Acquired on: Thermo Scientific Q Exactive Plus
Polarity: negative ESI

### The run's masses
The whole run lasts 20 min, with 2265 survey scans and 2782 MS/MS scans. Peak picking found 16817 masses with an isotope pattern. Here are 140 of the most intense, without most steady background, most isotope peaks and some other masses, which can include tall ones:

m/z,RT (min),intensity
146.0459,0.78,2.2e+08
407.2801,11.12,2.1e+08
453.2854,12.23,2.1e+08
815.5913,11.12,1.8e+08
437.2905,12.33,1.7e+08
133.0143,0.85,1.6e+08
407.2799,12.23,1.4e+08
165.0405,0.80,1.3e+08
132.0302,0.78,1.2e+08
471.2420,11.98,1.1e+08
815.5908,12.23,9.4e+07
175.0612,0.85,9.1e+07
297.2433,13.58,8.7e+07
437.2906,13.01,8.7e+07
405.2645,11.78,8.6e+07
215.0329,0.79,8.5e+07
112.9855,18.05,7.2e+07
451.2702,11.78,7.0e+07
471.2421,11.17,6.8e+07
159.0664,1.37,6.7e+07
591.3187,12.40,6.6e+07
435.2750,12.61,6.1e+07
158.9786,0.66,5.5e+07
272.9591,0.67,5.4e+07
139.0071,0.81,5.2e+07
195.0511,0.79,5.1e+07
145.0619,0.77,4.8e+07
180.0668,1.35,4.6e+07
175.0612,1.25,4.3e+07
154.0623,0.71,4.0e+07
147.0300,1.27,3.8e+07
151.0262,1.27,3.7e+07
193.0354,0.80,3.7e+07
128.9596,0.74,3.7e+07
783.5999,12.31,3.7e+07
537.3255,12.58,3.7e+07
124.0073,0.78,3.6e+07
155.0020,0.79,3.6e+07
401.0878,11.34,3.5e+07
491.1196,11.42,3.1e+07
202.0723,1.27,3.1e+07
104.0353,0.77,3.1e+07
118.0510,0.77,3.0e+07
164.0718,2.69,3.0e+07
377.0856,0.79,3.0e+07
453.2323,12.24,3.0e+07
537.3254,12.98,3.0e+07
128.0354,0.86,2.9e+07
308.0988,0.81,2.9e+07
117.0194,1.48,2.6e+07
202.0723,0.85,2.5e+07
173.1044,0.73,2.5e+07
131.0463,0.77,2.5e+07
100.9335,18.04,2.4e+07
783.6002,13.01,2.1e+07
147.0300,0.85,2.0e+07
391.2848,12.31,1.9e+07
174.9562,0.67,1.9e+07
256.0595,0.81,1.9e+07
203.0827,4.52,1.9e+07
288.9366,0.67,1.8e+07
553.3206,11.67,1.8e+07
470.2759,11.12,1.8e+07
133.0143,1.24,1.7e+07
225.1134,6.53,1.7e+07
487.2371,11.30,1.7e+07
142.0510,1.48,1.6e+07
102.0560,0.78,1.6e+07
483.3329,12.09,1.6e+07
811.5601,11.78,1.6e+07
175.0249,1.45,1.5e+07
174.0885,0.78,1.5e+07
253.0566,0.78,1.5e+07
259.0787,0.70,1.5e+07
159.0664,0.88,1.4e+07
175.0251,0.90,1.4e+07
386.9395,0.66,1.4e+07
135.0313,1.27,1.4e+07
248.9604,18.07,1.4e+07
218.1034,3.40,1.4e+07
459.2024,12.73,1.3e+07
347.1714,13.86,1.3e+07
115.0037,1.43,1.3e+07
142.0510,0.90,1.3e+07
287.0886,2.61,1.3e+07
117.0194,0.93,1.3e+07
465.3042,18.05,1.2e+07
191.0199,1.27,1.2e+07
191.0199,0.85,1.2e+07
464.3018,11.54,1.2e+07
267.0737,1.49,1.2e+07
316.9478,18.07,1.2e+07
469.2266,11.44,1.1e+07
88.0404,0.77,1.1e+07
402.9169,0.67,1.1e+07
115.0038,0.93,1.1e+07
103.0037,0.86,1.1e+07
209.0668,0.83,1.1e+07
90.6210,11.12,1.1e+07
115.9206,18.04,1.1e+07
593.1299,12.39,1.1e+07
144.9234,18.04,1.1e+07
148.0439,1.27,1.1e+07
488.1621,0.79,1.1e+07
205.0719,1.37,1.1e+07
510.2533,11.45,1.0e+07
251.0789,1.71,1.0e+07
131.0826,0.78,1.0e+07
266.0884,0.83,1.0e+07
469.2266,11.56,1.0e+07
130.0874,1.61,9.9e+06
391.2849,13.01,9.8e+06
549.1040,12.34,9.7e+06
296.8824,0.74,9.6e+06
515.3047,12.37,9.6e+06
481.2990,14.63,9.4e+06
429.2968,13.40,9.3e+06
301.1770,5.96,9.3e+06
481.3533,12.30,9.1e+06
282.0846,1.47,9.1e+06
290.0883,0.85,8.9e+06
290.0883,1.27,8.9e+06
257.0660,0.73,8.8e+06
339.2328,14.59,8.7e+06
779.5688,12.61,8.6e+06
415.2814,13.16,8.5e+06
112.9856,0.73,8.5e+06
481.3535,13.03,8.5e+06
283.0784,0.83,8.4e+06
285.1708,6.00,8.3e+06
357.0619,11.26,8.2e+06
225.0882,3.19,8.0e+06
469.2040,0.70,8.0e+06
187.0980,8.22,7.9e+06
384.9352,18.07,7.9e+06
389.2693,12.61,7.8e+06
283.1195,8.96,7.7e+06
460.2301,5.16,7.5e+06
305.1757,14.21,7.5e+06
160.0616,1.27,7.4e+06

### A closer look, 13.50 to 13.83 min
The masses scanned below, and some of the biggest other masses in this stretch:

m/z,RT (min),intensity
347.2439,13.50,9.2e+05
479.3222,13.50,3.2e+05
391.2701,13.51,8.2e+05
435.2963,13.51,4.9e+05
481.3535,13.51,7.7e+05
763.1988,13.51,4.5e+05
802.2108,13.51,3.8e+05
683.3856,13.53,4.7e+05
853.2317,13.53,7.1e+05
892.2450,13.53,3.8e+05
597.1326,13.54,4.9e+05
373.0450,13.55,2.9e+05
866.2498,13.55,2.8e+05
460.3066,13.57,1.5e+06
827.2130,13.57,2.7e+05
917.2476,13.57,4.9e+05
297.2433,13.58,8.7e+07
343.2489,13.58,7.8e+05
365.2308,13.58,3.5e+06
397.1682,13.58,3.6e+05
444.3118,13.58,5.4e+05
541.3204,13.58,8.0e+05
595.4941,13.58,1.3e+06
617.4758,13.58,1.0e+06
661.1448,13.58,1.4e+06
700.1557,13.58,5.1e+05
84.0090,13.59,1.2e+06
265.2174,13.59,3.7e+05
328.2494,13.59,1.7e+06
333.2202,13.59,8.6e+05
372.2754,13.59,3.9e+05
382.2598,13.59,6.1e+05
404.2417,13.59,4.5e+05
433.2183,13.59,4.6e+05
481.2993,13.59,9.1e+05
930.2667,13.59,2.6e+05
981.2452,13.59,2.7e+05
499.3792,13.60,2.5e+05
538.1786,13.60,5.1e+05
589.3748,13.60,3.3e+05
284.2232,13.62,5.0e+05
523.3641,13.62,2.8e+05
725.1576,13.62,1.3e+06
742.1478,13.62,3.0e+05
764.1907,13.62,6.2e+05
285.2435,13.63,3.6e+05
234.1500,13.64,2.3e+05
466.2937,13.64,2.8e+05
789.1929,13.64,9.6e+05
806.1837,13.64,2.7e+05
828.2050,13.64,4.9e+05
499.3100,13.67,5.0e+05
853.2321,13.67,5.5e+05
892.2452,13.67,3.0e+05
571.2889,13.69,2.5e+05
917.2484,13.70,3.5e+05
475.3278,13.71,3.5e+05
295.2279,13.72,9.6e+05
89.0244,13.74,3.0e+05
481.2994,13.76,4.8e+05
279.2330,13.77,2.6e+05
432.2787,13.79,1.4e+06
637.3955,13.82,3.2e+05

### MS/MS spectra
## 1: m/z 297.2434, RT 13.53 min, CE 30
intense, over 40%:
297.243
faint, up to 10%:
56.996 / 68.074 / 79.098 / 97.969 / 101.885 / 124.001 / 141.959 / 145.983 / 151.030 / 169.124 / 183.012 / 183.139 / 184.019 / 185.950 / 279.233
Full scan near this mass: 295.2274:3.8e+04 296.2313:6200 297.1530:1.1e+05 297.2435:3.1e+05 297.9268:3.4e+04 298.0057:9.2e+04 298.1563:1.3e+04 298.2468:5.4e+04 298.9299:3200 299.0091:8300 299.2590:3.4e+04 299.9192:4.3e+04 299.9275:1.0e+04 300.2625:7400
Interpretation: Composition C18H33O3-; not identified further. This scan alone may not settle the call.

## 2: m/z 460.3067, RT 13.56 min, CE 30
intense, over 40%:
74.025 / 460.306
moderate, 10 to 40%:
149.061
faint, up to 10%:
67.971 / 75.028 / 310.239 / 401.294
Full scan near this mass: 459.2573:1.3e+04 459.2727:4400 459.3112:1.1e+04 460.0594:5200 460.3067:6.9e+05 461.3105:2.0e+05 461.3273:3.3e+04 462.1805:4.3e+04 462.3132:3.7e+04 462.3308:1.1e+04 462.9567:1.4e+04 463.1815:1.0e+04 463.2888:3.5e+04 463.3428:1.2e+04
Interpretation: Composition C27H42NO5-; not identified further. (p = 0.92).
Fragment ions: 74.025 = C2H4NO2-; 149.061 = C9H9O2-; 460.306 = C27H42NO5- (precursor)

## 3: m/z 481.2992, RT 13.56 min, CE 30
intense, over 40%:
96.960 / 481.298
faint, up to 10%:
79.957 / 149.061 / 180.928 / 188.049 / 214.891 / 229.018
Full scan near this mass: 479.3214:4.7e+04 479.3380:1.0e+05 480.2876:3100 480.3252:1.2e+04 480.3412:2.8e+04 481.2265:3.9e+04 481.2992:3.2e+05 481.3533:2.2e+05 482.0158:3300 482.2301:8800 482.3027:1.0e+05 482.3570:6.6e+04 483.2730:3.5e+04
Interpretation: Composition C27H45O5S-; not identified further. (p = 1.00).
Fragment ions: 96.960 = HO4S-; 149.061 = C9H9O2-; 481.298 = C27H45O5S- (precursor)

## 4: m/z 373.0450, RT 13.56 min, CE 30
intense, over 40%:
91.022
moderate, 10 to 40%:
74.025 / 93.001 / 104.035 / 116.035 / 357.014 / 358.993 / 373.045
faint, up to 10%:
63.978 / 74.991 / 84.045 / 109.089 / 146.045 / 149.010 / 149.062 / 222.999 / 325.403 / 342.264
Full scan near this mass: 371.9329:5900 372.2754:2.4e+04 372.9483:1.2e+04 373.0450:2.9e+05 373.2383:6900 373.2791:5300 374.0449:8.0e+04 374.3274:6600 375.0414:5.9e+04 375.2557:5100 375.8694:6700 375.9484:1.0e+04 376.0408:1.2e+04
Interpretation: Formula candidates: C12H13N4O8S-, score 0.09. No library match.

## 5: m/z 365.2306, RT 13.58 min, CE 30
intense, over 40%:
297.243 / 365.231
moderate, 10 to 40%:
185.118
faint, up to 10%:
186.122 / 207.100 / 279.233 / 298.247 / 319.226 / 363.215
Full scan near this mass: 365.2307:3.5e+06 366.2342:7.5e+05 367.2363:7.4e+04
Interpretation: Elutes with scan 1, and together they fit one molecule, C18H34O3, as [M-H]- there and [M-H+HCOONa]- here. The ion is then C19H34NaO5-.
Fragment ions: 185.118 = C10H17O3- (loss of C9H17NaO2); 207.100 = C10H16NaO3- (loss of C9H18O2); 297.243 = C18H33O3- (loss of CHNaO2); 365.231 = C19H34NaO5- (precursor)

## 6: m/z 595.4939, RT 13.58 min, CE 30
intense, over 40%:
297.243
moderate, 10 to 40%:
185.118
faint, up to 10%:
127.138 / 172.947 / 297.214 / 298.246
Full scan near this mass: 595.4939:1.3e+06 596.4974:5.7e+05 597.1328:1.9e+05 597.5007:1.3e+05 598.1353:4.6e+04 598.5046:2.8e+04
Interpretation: Appears at about the same time as scan 5, and the two masses fit one molecule, C18H34O3, as [M-H+HCOONa]- there and [2M-H]- here. That would make the ion C36H67O6-.
Fragment ions: 185.118 = C10H17O3-; 297.243 = C18H33O3-

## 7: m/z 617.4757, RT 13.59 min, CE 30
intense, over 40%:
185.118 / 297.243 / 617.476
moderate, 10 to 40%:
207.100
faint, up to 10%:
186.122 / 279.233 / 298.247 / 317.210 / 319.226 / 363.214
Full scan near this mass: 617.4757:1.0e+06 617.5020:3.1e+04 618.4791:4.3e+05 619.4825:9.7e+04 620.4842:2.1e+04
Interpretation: Elutes with scan 5, and together they fit one molecule, C18H34O3, as [M-H+HCOONa]- there and [2M+Na-2H]- here. So this ion is probably C36H66NaO6-.
Fragment ions: 185.118 = C10H17O3-; 207.100 = C10H16NaO3-; 297.243 = C18H33O3-; 319.226 = C18H32NaO3-; 617.476 = C36H66NaO6- (precursor)

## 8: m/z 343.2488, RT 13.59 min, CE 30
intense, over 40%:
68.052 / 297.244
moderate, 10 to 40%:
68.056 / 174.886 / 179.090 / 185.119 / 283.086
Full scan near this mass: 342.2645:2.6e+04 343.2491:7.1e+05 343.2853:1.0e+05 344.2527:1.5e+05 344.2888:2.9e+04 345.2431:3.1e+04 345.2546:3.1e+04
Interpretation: Elutes with scan 5, and together they fit one molecule, C18H34O3, as [M-H+HCOONa]- there and [M+HCOO]- here. That would make the ion C19H35O5-.

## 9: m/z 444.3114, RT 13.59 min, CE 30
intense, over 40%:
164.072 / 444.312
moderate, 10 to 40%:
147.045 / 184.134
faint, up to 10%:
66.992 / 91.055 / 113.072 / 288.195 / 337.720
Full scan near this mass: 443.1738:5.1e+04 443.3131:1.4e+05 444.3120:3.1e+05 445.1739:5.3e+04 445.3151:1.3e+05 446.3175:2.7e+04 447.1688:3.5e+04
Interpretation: Ion C27H42NO4-, likely [M-H]- of C27H43NO4; structure open. (p = 0.95).
Fragment ions: 91.055 = C7H7-; 147.045 = C9H7O2-; 164.072 = C9H10NO2-; 184.134 = C10H18NO2-; 444.312 = C27H42NO4- (precursor)

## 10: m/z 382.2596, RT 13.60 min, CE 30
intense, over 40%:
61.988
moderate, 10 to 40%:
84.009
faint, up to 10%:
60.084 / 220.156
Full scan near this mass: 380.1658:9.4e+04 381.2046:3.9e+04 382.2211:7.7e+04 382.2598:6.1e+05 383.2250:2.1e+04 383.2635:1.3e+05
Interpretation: Best ion formula, uncertain: C21H36NO5-. (p = 0.83).
Fragment ions: 84.009 = C3H2NO2-

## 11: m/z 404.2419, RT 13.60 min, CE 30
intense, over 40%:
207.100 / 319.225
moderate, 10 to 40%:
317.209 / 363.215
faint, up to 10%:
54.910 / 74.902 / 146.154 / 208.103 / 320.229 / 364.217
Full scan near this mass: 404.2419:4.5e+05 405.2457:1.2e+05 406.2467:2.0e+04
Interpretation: Best ion formula, uncertain: C21H35NNaO5-. Another ion of the same compound would help confirm this. (p = 0.82).
Fragment ions: 207.100 = C10H16NaO3- (loss of C11H19NO2); 317.209 = C18H30NaO3- (loss of C3H5NO2); 319.225 = C18H32NaO3- (loss of C3H3NO2); 363.215 = C19H32NaO5- (loss of C2H3N)

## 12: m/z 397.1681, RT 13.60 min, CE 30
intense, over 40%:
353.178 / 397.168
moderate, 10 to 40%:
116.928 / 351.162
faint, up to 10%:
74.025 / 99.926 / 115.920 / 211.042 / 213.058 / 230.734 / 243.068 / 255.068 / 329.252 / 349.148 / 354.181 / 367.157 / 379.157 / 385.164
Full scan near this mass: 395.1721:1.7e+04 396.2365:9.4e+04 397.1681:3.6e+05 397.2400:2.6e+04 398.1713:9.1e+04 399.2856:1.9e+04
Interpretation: Mass differences fit H2O to 379.157, CO2 to 353.178, CH2O2 to 351.162. Formula candidates: C24H21N4O2-, score 0.17. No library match.

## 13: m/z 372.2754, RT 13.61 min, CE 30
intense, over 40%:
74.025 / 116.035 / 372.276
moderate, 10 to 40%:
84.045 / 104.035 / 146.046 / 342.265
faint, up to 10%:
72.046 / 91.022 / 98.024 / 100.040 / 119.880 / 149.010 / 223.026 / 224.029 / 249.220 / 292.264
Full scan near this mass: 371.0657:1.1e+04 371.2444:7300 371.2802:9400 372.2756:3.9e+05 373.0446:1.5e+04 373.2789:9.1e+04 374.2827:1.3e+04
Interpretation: Ion C20H38NO5-, likely [M-H]- of C20H39NO5; structure open. (p = 0.97).
Fragment ions: 72.046 = C3H6NO-; 74.025 = C2H4NO2-; 84.045 = C4H6NO-; 98.024 = C4H4NO2-; 100.040 = C4H6NO2-; 104.035 = C3H6NO3-; 116.035 = C4H6NO3-; 146.046 = C5H8NO4-; 292.264 = C19H34NO- (loss of CH4O4); 342.265 = C19H36NO4- (loss of CH2O); 372.276 = C20H38NO5- (precursor)
Chance of each structure for C20H39NO5 [M-H]-: CCCCCCCCCCCCCCC(O)CC(=O)NC(CO)C(=O)O (in silico) 0.12; none of these 0.88

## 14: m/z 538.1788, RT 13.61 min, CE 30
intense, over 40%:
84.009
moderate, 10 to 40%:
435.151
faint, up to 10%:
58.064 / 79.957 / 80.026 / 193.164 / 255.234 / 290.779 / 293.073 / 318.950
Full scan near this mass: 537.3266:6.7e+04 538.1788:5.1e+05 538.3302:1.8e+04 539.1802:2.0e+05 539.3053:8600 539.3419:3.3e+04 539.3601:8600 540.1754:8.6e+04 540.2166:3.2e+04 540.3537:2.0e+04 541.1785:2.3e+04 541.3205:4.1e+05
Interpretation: Formula candidates: C21H32NO15-, score 0.73; C22H36NO10S2-, score 0.09. Assuming C21H32NO15-: fragments: 435.151 C18H27O12-, 84.009 C3H2NO2-. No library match.

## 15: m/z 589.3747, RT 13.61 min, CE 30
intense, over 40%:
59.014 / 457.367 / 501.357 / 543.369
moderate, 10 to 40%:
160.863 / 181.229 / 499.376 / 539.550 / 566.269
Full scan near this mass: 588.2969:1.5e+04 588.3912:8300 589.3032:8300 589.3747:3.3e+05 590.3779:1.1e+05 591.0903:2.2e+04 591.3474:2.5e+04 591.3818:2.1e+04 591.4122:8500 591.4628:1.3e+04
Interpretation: Composition C34H53O8-; not identified further. (p = 0.96).
Fragment ions: 59.014 = C2H3O2-; 457.367 = C30H49O3- (loss of C4H4O5); 501.357 = C31H49O5- (loss of C3H4O3); 543.369 = C33H51O6- (loss of CH2O2)

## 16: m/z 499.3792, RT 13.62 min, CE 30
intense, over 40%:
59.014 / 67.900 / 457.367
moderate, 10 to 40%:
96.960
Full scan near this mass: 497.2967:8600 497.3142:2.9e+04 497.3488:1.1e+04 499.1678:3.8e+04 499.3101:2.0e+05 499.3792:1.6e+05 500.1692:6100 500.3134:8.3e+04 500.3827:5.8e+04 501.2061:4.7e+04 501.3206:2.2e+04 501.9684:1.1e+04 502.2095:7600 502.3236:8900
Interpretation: Composition C32H51O4-; not identified further. (p = 0.91).
Fragment ions: 59.014 = C2H3O2-; 457.367 = C30H49O3- (loss of C2H2O)
Chance of each structure for C32H52O4 [M-H]-: C=C1C(OO)CC2(C)CCC3(C)C(CCC4C5(C)CCC(OC(C)=O)C(C)(C)C5CCC43C)C2C1C 0.37; CCCC1CCC2(C(=O)O)CCC3(C)C(CCC4C5(C)CCC(OC(C)=O)C(C)(C)C5CCC43C)C12 0.09; CC(=O)OC1CCC2(C)C(CCC3(C)C2CCC2C4CC(C)(C)CCC4(C(=O)O)CCC23C)C1(C)C 0.07; CC(=O)OC1CCC2(C)C(CCC3(C)C2CCC2C4C(C)C(C)CCC4(C(=O)O)CCC23C)C1(C)C 0.07; none of these 0.40

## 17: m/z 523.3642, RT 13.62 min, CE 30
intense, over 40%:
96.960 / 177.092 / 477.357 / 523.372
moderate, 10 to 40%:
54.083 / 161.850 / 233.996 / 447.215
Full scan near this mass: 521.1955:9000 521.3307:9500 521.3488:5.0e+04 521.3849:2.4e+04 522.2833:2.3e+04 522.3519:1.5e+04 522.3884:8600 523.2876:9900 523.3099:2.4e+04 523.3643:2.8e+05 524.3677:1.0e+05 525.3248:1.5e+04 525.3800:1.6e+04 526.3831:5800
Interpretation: Best ion formula, uncertain: C30H51O7-.

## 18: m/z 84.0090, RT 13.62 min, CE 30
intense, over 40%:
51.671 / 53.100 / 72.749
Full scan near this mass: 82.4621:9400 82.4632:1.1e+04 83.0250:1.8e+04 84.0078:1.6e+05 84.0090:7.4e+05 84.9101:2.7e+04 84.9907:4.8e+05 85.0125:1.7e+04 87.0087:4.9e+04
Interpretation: Best ion formula, uncertain: C3H2NO2-. Possibly formed in the source. Much of the strong signal is not assigned to this ion.

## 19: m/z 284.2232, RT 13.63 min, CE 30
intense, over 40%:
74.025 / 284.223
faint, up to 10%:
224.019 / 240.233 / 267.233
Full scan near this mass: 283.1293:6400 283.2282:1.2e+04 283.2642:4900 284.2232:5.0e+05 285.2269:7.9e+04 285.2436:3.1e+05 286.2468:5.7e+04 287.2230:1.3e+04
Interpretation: Likely Gly-C14:0, CCCCCCCCCCCCCC(=O)NCC(=O)O or a close isomer (C16H31NO3, [M-H]-). (p = 0.71).
Fragment ions: 74.025 = C2H4NO2-; 240.233 = C15H30NO- (loss of CO2); 284.223 = C16H30NO3- (precursor)

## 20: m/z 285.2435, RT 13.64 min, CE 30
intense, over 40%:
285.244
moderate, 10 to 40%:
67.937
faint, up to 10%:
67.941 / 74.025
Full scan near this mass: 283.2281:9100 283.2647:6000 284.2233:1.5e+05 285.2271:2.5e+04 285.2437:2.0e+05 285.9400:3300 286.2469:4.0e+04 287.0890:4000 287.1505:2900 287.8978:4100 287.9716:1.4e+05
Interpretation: Best ion formula, uncertain: C17H33O3-.

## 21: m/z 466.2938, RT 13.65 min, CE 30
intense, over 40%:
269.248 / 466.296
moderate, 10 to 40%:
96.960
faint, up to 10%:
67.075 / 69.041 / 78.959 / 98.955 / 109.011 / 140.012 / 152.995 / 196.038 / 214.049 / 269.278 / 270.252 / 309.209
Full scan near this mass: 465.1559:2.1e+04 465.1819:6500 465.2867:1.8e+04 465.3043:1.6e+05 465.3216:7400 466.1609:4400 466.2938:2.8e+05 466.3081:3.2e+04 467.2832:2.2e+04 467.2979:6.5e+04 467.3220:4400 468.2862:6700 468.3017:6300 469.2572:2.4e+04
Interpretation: [M-H]- of LPE 17:0, C22H46NO7P (rule-based lipid annotation).
Fragment ions: 78.959 = O3P-; 140.012 = C2H7NO4P-; 196.038 = C5H11NO5P-; 269.248 = C17H33O2- (loss of C5H12NO5P); 466.296 = C22H45NO7P- (precursor)

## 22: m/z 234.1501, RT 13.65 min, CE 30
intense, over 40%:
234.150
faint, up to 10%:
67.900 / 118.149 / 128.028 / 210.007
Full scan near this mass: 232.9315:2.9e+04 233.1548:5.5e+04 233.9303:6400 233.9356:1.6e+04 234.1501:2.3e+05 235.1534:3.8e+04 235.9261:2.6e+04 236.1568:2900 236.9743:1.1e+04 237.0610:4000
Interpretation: Best ion formula, uncertain: C14H20NO2-.

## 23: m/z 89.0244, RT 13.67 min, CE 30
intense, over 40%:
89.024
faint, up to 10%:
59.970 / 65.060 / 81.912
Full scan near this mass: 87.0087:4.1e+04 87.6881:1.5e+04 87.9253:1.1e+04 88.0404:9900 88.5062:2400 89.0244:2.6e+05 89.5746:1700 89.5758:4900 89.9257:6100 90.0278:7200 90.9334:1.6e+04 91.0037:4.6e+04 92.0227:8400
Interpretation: Composition C3H5O3-; not identified further.

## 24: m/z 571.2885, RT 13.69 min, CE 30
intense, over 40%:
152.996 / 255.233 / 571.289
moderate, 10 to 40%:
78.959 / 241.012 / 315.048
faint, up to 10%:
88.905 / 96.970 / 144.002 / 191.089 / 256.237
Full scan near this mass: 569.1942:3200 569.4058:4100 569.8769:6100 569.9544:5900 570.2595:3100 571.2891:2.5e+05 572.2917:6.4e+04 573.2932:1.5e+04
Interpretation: Fragments are those of a lysophosphatidylinositol. Mass fits LPI 16:0, C25H49O12P, as [M-H]-. Branching and the place of the chain on the backbone are not determined.
Fragment ions: 78.959 = O3P-; 96.970 = H2O4P-; 152.996 = C3H6O5P-; 241.012 = C6H10O8P-; 255.233 = C16H31O2-; 315.048 = C9H16O10P-; 571.289 = C25H48O12P- (precursor)

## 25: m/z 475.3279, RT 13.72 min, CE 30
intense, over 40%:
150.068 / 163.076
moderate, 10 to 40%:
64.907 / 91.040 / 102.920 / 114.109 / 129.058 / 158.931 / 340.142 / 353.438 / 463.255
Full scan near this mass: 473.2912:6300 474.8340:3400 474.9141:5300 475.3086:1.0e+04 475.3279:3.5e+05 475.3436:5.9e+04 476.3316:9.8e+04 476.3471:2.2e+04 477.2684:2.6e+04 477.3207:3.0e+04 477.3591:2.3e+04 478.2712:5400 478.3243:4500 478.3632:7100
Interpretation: Formula candidates: C25H47O8-, score 0.69. Assuming C25H47O8-: assigned ions: 163.076 C10H11O2-, 91.040 C3H7O3-. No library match.

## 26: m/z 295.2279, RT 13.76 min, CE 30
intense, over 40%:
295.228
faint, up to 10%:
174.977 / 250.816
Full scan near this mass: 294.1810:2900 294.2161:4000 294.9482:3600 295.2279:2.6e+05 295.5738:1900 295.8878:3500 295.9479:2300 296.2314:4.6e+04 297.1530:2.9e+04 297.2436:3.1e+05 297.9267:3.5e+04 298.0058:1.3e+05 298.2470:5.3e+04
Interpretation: Composition C18H31O3-; not identified further. This scan alone may not settle the call.

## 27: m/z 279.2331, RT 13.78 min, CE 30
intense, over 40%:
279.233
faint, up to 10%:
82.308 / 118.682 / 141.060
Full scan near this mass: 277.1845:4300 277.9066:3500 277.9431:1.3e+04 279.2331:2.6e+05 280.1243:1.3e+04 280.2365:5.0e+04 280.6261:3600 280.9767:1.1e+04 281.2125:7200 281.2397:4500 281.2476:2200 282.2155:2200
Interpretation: Best ion formula, uncertain: C18H31O2-. This scan alone may not settle the call.

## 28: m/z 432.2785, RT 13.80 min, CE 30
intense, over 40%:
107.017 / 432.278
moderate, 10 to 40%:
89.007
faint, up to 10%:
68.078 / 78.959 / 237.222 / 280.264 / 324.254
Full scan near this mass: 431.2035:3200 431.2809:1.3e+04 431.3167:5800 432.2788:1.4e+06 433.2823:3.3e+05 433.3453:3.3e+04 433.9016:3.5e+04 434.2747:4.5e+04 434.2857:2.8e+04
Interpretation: Ion C22H42NO5S-, likely [M-H]- of C22H43NO5S; structure open. (p = 0.97).
Fragment ions: 89.007 = C3H5OS-; 107.017 = C3H7O2S-; 324.254 = C19H34NO3- (loss of C3H8O2S); 432.278 = C22H42NO5S- (precursor)
Chance of each structure for C22H43NO5S [M-H]-: CCCCCCCCCCCCCCCC(=O)NC(CSCC(O)CO)C(=O)O 0.49; CCCCCCCCCCCCCCCC(=O)NC(CSC(CO)CO)C(=O)O 0.06; none of these 0.45

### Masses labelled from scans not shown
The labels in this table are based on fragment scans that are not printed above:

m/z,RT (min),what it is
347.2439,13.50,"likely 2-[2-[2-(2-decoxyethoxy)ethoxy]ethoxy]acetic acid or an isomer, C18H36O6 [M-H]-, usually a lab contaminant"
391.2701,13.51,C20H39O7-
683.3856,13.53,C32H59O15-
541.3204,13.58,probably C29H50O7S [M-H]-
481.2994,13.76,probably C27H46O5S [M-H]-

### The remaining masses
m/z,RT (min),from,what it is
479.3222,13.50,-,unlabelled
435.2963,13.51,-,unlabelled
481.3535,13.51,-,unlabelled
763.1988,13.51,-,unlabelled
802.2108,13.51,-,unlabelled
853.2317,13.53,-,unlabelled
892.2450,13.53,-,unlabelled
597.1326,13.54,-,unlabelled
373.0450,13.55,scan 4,unlabelled
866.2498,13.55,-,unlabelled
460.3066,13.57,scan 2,C27H42NO5-
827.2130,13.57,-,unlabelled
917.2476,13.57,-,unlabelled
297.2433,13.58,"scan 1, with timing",probably [M-H]- of the molecule that gives 365.2308 (C18H34O3)
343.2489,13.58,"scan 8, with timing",probably [M+HCOO]- of the molecule that gives 365.2308 (C18H34O3)
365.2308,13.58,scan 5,probably C18H34O3 [M-H+HCOONa]-
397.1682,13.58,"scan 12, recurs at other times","unlabelled (perhaps background, or a peak's tail)"
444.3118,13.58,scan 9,probably C27H43NO4 [M-H]-
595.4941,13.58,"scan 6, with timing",probably [2M-H]- of the molecule that gives 365.2308 (C18H34O3)
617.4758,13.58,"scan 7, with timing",probably [2M+Na-2H]- of the molecule that gives 365.2308 (C18H34O3)
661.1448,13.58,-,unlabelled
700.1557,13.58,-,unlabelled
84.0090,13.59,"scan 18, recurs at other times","tentatively C3H2NO2- (the spectrum may be mixed) (perhaps background, or a peak's tail)"
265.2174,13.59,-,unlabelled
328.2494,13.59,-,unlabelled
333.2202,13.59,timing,probably [M+Cl]- of the molecule that gives 365.2308 (C18H34O3)
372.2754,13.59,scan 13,probably C20H39NO5 [M-H]-
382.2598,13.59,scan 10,tentatively C21H36NO5-
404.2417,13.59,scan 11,tentatively C21H35NNaO5-
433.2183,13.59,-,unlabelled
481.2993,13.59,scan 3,C27H45O5S-
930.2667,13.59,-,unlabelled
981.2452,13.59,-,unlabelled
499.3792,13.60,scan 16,C32H51O4-
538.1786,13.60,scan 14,unlabelled
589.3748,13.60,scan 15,C34H53O8-
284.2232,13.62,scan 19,"likely Gly-C14:0 or an isomer, C16H31NO3 [M-H]-"
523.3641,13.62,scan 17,tentatively C30H51O7-
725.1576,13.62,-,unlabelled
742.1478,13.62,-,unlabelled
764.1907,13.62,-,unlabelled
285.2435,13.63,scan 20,tentatively C17H33O3-
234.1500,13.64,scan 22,tentatively C14H20NO2-
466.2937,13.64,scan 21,"LPE 17:0, C22H46NO7P [M-H]-"
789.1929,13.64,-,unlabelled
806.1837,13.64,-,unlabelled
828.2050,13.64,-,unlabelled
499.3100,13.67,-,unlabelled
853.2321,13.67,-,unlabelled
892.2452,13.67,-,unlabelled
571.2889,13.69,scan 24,"LPI 16:0, C25H49O12P [M-H]-"
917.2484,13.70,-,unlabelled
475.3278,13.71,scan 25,unlabelled
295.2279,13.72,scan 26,probably C18H31O3-
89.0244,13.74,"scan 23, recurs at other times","probably C3H5O3- (perhaps background, or a peak's tail)"
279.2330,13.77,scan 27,tentatively C18H31O2-
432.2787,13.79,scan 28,probably C22H43NO5S [M-H]-
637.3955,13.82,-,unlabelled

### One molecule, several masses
- At 13.58 min, 6 masses probably come from one molecule, C18H34O3: 365.2308 [M-H+HCOONa]-, 297.2433 [M-H]-, 343.2489 [M+HCOO]-, 333.2202 [M+Cl]-, 595.4941 [2M-H]- and 617.4758 [2M+Na-2H]-.